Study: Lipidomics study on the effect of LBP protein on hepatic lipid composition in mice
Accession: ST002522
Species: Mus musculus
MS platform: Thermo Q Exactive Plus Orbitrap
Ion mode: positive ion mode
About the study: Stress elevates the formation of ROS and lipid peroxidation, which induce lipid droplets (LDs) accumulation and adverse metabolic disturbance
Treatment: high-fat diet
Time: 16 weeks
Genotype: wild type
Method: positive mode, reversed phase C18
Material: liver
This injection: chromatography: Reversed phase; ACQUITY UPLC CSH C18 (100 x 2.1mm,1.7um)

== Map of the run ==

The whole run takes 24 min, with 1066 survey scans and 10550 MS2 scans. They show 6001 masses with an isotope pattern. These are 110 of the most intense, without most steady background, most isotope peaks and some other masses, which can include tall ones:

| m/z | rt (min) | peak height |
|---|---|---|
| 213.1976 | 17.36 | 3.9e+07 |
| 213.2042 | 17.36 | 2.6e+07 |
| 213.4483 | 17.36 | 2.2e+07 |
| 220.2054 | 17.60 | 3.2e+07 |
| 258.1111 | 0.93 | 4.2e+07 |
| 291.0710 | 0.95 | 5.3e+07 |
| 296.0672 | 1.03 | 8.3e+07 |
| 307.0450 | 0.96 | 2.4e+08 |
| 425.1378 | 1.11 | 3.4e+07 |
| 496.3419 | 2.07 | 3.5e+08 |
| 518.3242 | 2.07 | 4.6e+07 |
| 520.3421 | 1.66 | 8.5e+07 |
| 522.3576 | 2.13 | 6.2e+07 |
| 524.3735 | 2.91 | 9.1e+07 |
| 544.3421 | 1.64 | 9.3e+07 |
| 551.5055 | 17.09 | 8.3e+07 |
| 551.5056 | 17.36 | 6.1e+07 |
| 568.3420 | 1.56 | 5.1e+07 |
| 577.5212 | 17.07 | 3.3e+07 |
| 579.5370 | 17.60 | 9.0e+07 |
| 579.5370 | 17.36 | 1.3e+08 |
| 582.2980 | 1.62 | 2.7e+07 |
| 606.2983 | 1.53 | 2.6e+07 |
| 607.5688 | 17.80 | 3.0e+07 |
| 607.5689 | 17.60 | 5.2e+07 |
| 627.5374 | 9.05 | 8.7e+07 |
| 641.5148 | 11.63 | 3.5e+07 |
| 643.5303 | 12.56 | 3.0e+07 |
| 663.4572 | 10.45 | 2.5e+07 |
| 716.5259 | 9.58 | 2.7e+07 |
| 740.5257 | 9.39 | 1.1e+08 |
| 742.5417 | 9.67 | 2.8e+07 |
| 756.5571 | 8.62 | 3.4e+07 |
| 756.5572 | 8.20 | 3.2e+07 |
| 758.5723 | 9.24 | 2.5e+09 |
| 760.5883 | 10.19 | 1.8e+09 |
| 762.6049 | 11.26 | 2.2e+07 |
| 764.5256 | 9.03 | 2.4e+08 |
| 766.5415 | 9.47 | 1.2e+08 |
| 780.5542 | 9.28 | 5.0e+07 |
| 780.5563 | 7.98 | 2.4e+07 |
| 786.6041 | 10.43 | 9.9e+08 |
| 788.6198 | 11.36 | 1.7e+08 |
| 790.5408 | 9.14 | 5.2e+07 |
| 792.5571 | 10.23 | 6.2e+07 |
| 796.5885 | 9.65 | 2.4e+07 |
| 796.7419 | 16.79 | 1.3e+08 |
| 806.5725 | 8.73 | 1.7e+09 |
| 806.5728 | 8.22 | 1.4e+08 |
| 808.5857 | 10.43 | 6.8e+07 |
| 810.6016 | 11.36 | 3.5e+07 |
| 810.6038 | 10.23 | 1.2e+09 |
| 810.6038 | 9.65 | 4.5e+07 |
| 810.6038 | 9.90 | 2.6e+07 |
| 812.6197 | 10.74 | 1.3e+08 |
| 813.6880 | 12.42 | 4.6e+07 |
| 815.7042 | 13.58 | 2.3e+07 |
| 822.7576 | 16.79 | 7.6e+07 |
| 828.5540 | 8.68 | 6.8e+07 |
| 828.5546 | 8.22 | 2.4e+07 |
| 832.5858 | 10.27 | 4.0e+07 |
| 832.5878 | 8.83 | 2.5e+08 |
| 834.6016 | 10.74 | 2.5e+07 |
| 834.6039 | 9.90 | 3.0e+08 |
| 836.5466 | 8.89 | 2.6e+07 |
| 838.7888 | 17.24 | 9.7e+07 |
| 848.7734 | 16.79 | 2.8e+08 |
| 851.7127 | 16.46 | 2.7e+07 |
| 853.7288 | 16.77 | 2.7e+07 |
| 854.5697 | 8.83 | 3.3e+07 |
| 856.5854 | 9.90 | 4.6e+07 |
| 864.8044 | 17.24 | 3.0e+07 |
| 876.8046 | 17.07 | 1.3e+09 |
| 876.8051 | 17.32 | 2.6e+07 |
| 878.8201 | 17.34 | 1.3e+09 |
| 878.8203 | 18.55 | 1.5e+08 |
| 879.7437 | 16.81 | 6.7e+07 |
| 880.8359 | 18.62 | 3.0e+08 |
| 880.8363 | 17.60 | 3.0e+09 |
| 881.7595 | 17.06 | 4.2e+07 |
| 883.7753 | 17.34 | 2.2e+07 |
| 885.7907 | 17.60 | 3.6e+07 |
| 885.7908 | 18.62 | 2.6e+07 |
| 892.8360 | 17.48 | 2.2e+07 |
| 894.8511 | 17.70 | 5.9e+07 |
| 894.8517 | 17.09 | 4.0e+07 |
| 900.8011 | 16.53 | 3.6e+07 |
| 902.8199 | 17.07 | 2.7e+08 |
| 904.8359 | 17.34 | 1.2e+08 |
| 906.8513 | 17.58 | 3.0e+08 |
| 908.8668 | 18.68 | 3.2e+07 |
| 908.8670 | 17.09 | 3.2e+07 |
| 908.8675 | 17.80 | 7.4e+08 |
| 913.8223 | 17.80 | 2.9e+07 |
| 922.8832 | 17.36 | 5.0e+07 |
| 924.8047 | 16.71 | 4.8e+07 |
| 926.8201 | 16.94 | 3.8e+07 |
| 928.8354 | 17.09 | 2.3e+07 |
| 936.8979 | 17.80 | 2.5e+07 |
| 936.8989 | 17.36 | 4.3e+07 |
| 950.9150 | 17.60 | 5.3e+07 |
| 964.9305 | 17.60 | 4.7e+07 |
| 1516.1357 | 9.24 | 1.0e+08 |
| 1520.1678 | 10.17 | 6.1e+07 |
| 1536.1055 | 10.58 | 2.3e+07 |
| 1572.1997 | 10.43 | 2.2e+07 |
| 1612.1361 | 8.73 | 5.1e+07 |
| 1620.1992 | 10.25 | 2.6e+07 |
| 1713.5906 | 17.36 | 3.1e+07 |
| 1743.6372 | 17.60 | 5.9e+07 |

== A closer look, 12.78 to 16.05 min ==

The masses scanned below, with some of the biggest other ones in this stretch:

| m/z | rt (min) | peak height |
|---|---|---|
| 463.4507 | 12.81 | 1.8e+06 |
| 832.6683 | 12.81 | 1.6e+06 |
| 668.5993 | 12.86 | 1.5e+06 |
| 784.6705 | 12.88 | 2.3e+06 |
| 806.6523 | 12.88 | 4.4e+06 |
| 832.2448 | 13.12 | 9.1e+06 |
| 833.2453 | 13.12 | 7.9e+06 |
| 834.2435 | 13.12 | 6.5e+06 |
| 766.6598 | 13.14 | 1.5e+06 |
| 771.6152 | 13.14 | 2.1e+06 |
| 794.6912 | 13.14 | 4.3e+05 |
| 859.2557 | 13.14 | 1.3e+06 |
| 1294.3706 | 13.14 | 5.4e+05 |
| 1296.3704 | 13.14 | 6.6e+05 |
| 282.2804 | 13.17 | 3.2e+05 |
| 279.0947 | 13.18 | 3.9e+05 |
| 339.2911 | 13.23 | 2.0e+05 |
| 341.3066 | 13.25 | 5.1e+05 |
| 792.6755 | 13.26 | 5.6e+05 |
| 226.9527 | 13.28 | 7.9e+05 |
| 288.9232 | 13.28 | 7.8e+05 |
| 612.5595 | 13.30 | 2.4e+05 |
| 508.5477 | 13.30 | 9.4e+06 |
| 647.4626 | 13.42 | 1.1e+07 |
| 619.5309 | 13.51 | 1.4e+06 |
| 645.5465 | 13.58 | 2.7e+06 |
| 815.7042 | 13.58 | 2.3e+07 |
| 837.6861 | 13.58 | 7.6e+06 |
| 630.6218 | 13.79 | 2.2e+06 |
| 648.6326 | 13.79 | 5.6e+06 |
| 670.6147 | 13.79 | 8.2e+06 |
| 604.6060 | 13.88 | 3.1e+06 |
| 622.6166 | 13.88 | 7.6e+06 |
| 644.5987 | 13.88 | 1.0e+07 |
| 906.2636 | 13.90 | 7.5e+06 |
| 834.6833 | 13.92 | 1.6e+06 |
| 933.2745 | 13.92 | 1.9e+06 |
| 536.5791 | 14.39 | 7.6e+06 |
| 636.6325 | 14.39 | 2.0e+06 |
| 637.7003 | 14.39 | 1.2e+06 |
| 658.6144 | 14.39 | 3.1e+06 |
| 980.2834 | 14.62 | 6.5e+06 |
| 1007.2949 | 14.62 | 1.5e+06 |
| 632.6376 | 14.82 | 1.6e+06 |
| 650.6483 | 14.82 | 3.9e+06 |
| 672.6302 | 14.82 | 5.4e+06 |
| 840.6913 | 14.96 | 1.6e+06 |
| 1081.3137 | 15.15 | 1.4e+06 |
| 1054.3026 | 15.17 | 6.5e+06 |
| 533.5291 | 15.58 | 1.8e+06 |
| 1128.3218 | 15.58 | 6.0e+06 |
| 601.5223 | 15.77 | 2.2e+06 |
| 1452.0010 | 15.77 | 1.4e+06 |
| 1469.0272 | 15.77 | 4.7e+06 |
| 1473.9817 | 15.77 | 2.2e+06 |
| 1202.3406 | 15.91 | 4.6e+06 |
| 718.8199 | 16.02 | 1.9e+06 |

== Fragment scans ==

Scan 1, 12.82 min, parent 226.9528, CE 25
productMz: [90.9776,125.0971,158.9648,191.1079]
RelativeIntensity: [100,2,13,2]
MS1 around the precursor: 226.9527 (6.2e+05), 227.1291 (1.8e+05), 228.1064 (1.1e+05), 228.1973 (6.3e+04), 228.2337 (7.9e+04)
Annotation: Likely salt cluster ion. Confidence 0.97.

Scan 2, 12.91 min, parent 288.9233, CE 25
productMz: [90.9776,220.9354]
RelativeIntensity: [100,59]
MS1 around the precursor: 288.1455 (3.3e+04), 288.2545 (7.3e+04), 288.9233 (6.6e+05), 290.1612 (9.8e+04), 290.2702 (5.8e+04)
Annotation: Likely inorganic or metal-containing ion. Confidence 0.65.

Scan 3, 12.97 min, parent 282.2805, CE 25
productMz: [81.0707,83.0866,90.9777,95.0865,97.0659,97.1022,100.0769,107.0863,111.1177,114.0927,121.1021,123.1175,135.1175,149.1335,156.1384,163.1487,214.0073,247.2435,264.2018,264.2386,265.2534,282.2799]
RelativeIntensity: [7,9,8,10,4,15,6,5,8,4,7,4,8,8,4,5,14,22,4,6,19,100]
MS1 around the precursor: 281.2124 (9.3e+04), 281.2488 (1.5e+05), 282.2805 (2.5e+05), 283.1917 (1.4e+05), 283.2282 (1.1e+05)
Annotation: Composition C18H36NO+; not identified further. Confidence 1.00. Likely class: Fatty Acyls.
Fragment ions:
- 81.0707: C6H9+
- 83.0866: C6H11+
- 95.0865: C7H11+
- 97.0659: C6H9O+
- 97.1022: C7H13+
- 100.0769: C5H10NO+
- 107.0863: C8H11+
- 111.1177: C8H15+
- 114.0927: C6H12NO+
- 121.1021: C9H13+
- 123.1175: C9H15+
- 135.1175: C10H15+
- 149.1335: C11H17+
- 247.2435: C18H31+ (loss of H2O + NH3)
- 282.2799: precursor

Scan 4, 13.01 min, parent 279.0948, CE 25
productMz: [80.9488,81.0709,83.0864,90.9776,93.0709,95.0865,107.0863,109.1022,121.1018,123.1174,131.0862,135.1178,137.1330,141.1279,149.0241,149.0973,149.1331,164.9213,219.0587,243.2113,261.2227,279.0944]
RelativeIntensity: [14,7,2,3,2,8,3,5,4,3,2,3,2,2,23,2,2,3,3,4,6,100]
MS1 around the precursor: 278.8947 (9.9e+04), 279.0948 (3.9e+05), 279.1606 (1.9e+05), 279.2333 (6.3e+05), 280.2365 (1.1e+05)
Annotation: Ion formula probably C18H16OP+. A better scan would help confirm this. The spectrum may be mixed.

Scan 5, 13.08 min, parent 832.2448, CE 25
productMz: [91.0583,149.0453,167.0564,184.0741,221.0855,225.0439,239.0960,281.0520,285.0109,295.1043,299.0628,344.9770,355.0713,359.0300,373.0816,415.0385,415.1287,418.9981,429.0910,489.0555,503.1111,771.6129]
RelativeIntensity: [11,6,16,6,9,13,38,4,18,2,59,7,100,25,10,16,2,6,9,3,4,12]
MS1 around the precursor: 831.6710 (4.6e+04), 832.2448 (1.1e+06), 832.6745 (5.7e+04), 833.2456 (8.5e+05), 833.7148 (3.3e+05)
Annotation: Likely siloxane background ion. Confidence 0.95.

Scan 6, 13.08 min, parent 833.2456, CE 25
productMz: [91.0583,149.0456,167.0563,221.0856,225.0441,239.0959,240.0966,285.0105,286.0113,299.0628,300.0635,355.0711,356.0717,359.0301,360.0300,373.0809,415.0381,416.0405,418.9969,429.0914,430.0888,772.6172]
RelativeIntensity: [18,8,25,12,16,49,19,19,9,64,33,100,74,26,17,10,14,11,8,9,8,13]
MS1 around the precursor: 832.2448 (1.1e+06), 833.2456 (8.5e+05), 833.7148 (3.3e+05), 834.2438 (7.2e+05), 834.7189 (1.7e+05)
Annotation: Likely siloxane background ion. Confidence 0.95.

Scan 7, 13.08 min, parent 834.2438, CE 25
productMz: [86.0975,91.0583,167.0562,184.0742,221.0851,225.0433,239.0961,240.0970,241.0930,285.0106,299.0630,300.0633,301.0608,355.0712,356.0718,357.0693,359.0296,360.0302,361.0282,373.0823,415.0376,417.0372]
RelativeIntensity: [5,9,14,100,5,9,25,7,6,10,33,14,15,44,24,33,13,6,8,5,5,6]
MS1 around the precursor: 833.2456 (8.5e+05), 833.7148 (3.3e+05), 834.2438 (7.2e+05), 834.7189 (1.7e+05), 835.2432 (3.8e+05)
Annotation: Likely siloxane background ion. Confidence 0.95.

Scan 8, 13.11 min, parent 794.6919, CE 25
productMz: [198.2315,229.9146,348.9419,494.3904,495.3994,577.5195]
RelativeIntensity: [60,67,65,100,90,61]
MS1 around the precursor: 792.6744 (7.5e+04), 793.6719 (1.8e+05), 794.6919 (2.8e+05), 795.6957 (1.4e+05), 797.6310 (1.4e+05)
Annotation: Ion formula probably C48H92NO7+. A better scan would help confirm this. Much of the strong signal is not assigned to this ion.

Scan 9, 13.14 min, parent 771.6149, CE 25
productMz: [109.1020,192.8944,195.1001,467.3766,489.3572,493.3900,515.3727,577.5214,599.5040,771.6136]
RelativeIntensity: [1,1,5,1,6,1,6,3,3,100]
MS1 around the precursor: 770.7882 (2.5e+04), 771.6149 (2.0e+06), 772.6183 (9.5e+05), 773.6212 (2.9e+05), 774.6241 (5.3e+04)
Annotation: Ion formula probably C46H84NaO7+.
Fragment ions:
- 109.1020: C8H13+
- 195.1001: C9H16NaO3+
- 467.3766: C28H51O5+
- 489.3572: C28H50NaO5+
- 493.3900: C28H54NaO5+
- 515.3727: C30H52NaO5+
- 599.5040: C37H68NaO4+
- 771.6136: precursor

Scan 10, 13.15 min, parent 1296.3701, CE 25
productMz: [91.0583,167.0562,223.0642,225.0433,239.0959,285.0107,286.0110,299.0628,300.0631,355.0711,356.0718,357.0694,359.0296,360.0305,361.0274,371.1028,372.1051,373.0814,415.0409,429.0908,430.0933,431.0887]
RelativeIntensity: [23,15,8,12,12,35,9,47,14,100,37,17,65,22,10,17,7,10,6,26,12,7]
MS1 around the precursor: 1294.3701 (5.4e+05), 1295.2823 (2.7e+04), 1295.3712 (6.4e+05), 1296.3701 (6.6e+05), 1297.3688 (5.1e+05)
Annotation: Likely siloxane background ion. Confidence 0.95.

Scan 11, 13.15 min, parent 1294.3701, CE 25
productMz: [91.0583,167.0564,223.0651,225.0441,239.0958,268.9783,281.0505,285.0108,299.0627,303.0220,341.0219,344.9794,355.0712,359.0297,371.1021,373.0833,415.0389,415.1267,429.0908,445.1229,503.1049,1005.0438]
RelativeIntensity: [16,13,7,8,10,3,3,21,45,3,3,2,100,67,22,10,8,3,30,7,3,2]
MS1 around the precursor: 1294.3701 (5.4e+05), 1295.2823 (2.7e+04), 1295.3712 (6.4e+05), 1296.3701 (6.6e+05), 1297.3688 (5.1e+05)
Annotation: Likely siloxane background ion. Confidence 0.95.

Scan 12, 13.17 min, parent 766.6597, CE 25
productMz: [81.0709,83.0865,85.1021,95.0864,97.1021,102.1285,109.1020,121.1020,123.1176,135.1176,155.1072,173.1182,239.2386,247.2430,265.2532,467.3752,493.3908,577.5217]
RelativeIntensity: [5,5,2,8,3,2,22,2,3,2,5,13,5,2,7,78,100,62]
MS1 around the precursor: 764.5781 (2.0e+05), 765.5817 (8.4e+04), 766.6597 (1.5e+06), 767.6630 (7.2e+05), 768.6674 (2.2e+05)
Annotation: Ion formula probably C46H88NO7+.
Fragment ions:
- 81.0709: C6H9+
- 83.0865: C6H11+
- 95.0864: C7H11+
- 109.1020: C8H13+
- 155.1072: C9H15O2+
- 173.1182: C9H17O3+
- 239.2386: C16H31O+
- 467.3752: C28H51O5+
- 493.3908: C30H53O5+
- 577.5217: C37H69O4+

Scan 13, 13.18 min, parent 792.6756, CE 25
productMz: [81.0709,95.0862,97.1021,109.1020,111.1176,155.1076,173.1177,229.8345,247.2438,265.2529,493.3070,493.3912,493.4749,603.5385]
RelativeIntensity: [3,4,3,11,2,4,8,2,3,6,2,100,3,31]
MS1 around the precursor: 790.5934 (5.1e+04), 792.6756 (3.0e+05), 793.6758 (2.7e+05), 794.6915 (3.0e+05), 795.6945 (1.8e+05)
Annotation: Likely formula C48H86O7 ([M+NH4]+, ion C48H90NO7+). Confidence 0.97.
Fragment ions:
- 95.0862: C7H11+
- 109.1020: C8H13+
- 173.1177: C9H17O3+
- 493.3912: C30H53O5+
- 603.5385: C39H71O4+

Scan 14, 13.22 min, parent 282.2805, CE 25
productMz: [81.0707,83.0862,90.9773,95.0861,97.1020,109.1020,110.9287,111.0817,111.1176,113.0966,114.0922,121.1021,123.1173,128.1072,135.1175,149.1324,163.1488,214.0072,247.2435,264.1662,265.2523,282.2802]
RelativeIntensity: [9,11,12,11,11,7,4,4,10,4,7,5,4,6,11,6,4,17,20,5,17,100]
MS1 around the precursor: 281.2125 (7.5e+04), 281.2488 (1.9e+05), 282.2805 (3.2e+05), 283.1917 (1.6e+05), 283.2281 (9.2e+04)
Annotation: Composition C18H36NO+; not identified further. Confidence 1.00.
Fragment ions:
- 81.0707: C6H9+
- 83.0862: C6H11+
- 95.0861: C7H11+
- 97.1020: C7H13+
- 109.1020: C8H13+
- 111.0817: C7H11O+
- 111.1176: C8H15+
- 113.0966: C7H13O+
- 114.0922: C6H12NO+
- 121.1021: C9H13+
- 123.1173: C9H15+
- 128.1072: C7H14NO+
- 135.1175: C10H15+
- 247.2435: C18H31+ (loss of H2O + NH3)
- 282.2802: precursor

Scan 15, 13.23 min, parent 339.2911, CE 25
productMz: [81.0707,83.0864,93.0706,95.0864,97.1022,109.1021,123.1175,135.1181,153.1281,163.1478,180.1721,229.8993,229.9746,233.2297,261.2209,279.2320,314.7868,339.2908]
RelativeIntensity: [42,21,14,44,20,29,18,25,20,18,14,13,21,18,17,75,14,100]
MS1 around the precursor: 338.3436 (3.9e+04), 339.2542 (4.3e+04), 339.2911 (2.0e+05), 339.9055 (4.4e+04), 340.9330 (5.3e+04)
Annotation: Composition C21H39O3+; not identified further. May be an in-source fragment. Confidence 1.00.
Fragment ions:
- 81.0707: C6H9+
- 83.0864: C6H11+
- 93.0706: C7H9+
- 95.0864: C7H11+
- 97.1022: C7H13+
- 109.1021: C8H13+
- 123.1175: C9H15+
- 135.1181: C10H15+
- 153.1281: C10H17O+
- 339.2908: precursor

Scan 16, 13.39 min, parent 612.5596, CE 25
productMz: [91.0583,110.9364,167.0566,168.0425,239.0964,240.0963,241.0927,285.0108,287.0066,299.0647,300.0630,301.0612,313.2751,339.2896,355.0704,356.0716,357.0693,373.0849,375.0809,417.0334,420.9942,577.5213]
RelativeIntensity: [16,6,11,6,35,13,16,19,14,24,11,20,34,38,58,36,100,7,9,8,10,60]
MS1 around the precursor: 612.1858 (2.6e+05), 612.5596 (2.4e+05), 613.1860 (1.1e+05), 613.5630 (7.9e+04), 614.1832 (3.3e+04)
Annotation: Composition C37H74NO5+; not identified further. Much of the strong signal is not assigned to this ion. The spectrum may be mixed.

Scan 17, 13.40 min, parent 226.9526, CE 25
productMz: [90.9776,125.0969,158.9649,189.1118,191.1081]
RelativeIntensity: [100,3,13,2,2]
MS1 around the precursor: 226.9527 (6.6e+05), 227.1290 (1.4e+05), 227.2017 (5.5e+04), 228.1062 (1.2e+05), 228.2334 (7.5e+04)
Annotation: Likely salt cluster ion. Confidence 0.97.

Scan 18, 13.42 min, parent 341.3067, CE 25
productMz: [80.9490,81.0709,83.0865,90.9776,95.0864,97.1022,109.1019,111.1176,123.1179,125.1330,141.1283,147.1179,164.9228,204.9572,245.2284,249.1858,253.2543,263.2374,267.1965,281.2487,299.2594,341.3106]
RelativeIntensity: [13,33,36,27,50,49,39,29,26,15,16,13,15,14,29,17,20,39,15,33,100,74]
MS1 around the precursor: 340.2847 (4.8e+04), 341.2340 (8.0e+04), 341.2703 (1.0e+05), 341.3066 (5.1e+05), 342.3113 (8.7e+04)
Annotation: Formula candidates: C21H41O3+, score 0.89. Assuming C21H41O3+: fragment formulas: 299.2594 C18H35O3+, 281.2487 C18H33O2+, 253.2543 C17H33O+, 245.2284 C18H29+, 147.1179 C11H15+, 141.1283 C9H17O+, 125.1330 C9H17+, 123.1179 C9H15+, 111.1176 C8H15+, 109.1019 C8H13+, 97.1022 C7H13+, 95.0864 C7H11+, 83.0865 C6H11+, 81.0709 C6H9+. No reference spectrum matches.

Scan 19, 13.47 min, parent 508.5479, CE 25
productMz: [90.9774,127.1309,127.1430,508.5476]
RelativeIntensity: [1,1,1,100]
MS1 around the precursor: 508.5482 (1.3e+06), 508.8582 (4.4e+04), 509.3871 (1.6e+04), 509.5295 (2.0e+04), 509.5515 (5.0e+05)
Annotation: Composition C34H70NO+; not identified further. A better scan would help confirm this.

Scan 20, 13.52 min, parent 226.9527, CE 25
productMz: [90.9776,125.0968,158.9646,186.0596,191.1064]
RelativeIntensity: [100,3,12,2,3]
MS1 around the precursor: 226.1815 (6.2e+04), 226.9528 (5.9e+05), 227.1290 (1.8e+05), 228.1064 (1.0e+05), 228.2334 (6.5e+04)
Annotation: Likely salt cluster ion. Confidence 0.97.

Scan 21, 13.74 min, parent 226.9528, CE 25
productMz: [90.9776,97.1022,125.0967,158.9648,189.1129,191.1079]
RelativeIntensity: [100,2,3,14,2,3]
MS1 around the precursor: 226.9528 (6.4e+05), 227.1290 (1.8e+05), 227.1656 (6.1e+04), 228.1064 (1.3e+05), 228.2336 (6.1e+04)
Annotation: Likely salt cluster ion. Confidence 0.97.

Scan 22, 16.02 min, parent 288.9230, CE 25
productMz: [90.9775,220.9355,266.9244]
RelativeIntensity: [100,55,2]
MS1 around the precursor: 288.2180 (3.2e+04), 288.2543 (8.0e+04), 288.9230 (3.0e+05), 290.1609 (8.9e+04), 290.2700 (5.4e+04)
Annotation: Likely inorganic or metal-containing ion. Confidence 0.65.

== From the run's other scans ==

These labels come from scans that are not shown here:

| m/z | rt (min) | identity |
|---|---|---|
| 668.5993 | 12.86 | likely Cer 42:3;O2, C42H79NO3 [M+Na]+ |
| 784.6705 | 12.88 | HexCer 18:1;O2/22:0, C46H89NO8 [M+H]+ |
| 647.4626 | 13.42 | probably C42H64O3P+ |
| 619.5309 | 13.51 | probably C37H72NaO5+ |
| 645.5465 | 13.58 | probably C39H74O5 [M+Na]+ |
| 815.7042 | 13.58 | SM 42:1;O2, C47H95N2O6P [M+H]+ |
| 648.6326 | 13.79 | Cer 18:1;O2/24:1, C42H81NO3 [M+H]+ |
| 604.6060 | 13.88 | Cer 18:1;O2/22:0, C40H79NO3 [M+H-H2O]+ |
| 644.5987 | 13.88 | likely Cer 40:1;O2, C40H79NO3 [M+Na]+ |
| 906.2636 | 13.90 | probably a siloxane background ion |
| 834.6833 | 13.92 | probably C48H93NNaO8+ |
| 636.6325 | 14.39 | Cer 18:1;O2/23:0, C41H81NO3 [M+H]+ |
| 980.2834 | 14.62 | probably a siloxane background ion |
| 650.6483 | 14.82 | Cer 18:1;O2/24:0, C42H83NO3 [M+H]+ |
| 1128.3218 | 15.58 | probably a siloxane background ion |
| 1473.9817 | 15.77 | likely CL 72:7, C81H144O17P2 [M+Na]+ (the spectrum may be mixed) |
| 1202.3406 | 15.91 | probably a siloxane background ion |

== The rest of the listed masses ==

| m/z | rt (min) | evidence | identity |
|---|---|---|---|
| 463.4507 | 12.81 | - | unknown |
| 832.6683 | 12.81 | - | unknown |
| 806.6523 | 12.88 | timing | probably [M+Na]+ of the molecule that gives 784.6705 (HexCer 18:1;O2/22:0) |
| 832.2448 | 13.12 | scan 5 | probably a siloxane background ion |
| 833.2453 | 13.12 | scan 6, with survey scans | probably an isotope peak of 832.2448 |
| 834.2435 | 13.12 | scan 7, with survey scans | probably an isotope peak of 832.2448 |
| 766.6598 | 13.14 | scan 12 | tentatively C46H88NO7+ |
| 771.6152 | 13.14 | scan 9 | tentatively C46H84NaO7+ |
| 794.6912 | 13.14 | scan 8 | tentatively C48H92NO7+ (the spectrum may be mixed) |
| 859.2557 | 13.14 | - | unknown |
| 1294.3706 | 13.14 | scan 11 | probably a siloxane background ion |
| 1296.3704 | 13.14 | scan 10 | probably a siloxane background ion |
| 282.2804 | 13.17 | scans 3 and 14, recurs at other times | C18H36NO+ (perhaps background, or a peak's tail) |
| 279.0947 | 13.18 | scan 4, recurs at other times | tentatively C18H16OP+ (the spectrum may be mixed) (perhaps background, or a peak's tail) |
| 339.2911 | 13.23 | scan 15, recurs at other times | C21H39O3+ (perhaps background, or a peak's tail) |
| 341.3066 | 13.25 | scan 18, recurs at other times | unknown (perhaps background, or a peak's tail) |
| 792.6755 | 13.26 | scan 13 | probably C48H86O7 [M+NH4]+ |
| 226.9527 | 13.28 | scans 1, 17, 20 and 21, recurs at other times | probably a salt cluster ion (perhaps background, or a peak's tail) |
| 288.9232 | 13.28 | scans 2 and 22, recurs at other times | probably an inorganic or metal-containing ion (perhaps background, or a peak's tail) |
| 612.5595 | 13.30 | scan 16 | probably C37H74NO5+ (the spectrum may be mixed) |
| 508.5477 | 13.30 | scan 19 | probably C34H70NO+ |
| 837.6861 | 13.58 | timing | probably [M+Na]+ of the molecule that gives 815.7042 (SM 42:1;O2) |
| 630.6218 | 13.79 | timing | probably [M+H-H2O]+ of the molecule that gives 648.6326 (Cer 18:1;O2/24:1) |
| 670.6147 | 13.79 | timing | probably [M+Na]+ of the molecule that gives 648.6326 (Cer 18:1;O2/24:1) |
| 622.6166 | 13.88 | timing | probably [M+H]+ of the molecule that gives 644.5987 (likely Cer 40:1;O2) |
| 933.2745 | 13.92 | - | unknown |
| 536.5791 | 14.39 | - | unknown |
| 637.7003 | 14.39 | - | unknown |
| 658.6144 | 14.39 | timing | probably [M+Na]+ of the molecule that gives 636.6325 (Cer 18:1;O2/23:0) |
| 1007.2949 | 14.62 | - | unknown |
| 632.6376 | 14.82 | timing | probably [M+H-H2O]+ of the molecule that gives 650.6483 (Cer 18:1;O2/24:0) |
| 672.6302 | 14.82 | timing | probably [M+Na]+ of the molecule that gives 650.6483 (Cer 18:1;O2/24:0) |
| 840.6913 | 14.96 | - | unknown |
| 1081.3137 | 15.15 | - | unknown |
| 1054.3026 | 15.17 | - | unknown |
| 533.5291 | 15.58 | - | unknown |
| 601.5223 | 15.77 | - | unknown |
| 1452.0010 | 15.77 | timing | probably [M+H]+ of the molecule that gives 1473.9817 (likely CL 72:7) |
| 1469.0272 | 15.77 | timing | probably [M+NH4]+ of the molecule that gives 1473.9817 (likely CL 72:7) |
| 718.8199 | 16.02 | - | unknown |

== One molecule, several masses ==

- At 12.88 min, 2 masses probably come from one molecule, HexCer 18:1;O2/22:0 (C46H89NO8): 784.6705 [M+H]+ and 806.6523 [M+Na]+.
- At 13.58 min, 2 masses probably come from one molecule, SM 42:1;O2 (C47H95N2O6P): 815.7042 [M+H]+ and 837.6861 [M+Na]+.
- At 13.79 min, 3 masses probably come from one molecule, Cer 18:1;O2/24:1 (C42H81NO3): 648.6326 [M+H]+, 670.6147 [M+Na]+ and 630.6218 [M+H-H2O]+.
- At 13.88 min, 2 masses probably come from one molecule, likely Cer 40:1;O2 (C40H79NO3): 644.5987 [M+Na]+ and 622.6166 [M+H]+.
- At 14.39 min, 2 masses probably come from one molecule, Cer 18:1;O2/23:0 (C41H81NO3): 636.6325 [M+H]+ and 658.6144 [M+Na]+.
- At 14.82 min, 3 masses probably come from one molecule, Cer 18:1;O2/24:0 (C42H83NO3): 650.6483 [M+H]+, 672.6302 [M+Na]+ and 632.6376 [M+H-H2O]+.
- At 15.77 min, 3 masses probably come from one molecule, likely CL 72:7 (C81H144O17P2): 1473.9817 [M+Na]+, 1452.0010 [M+H]+ and 1469.0272 [M+NH4]+.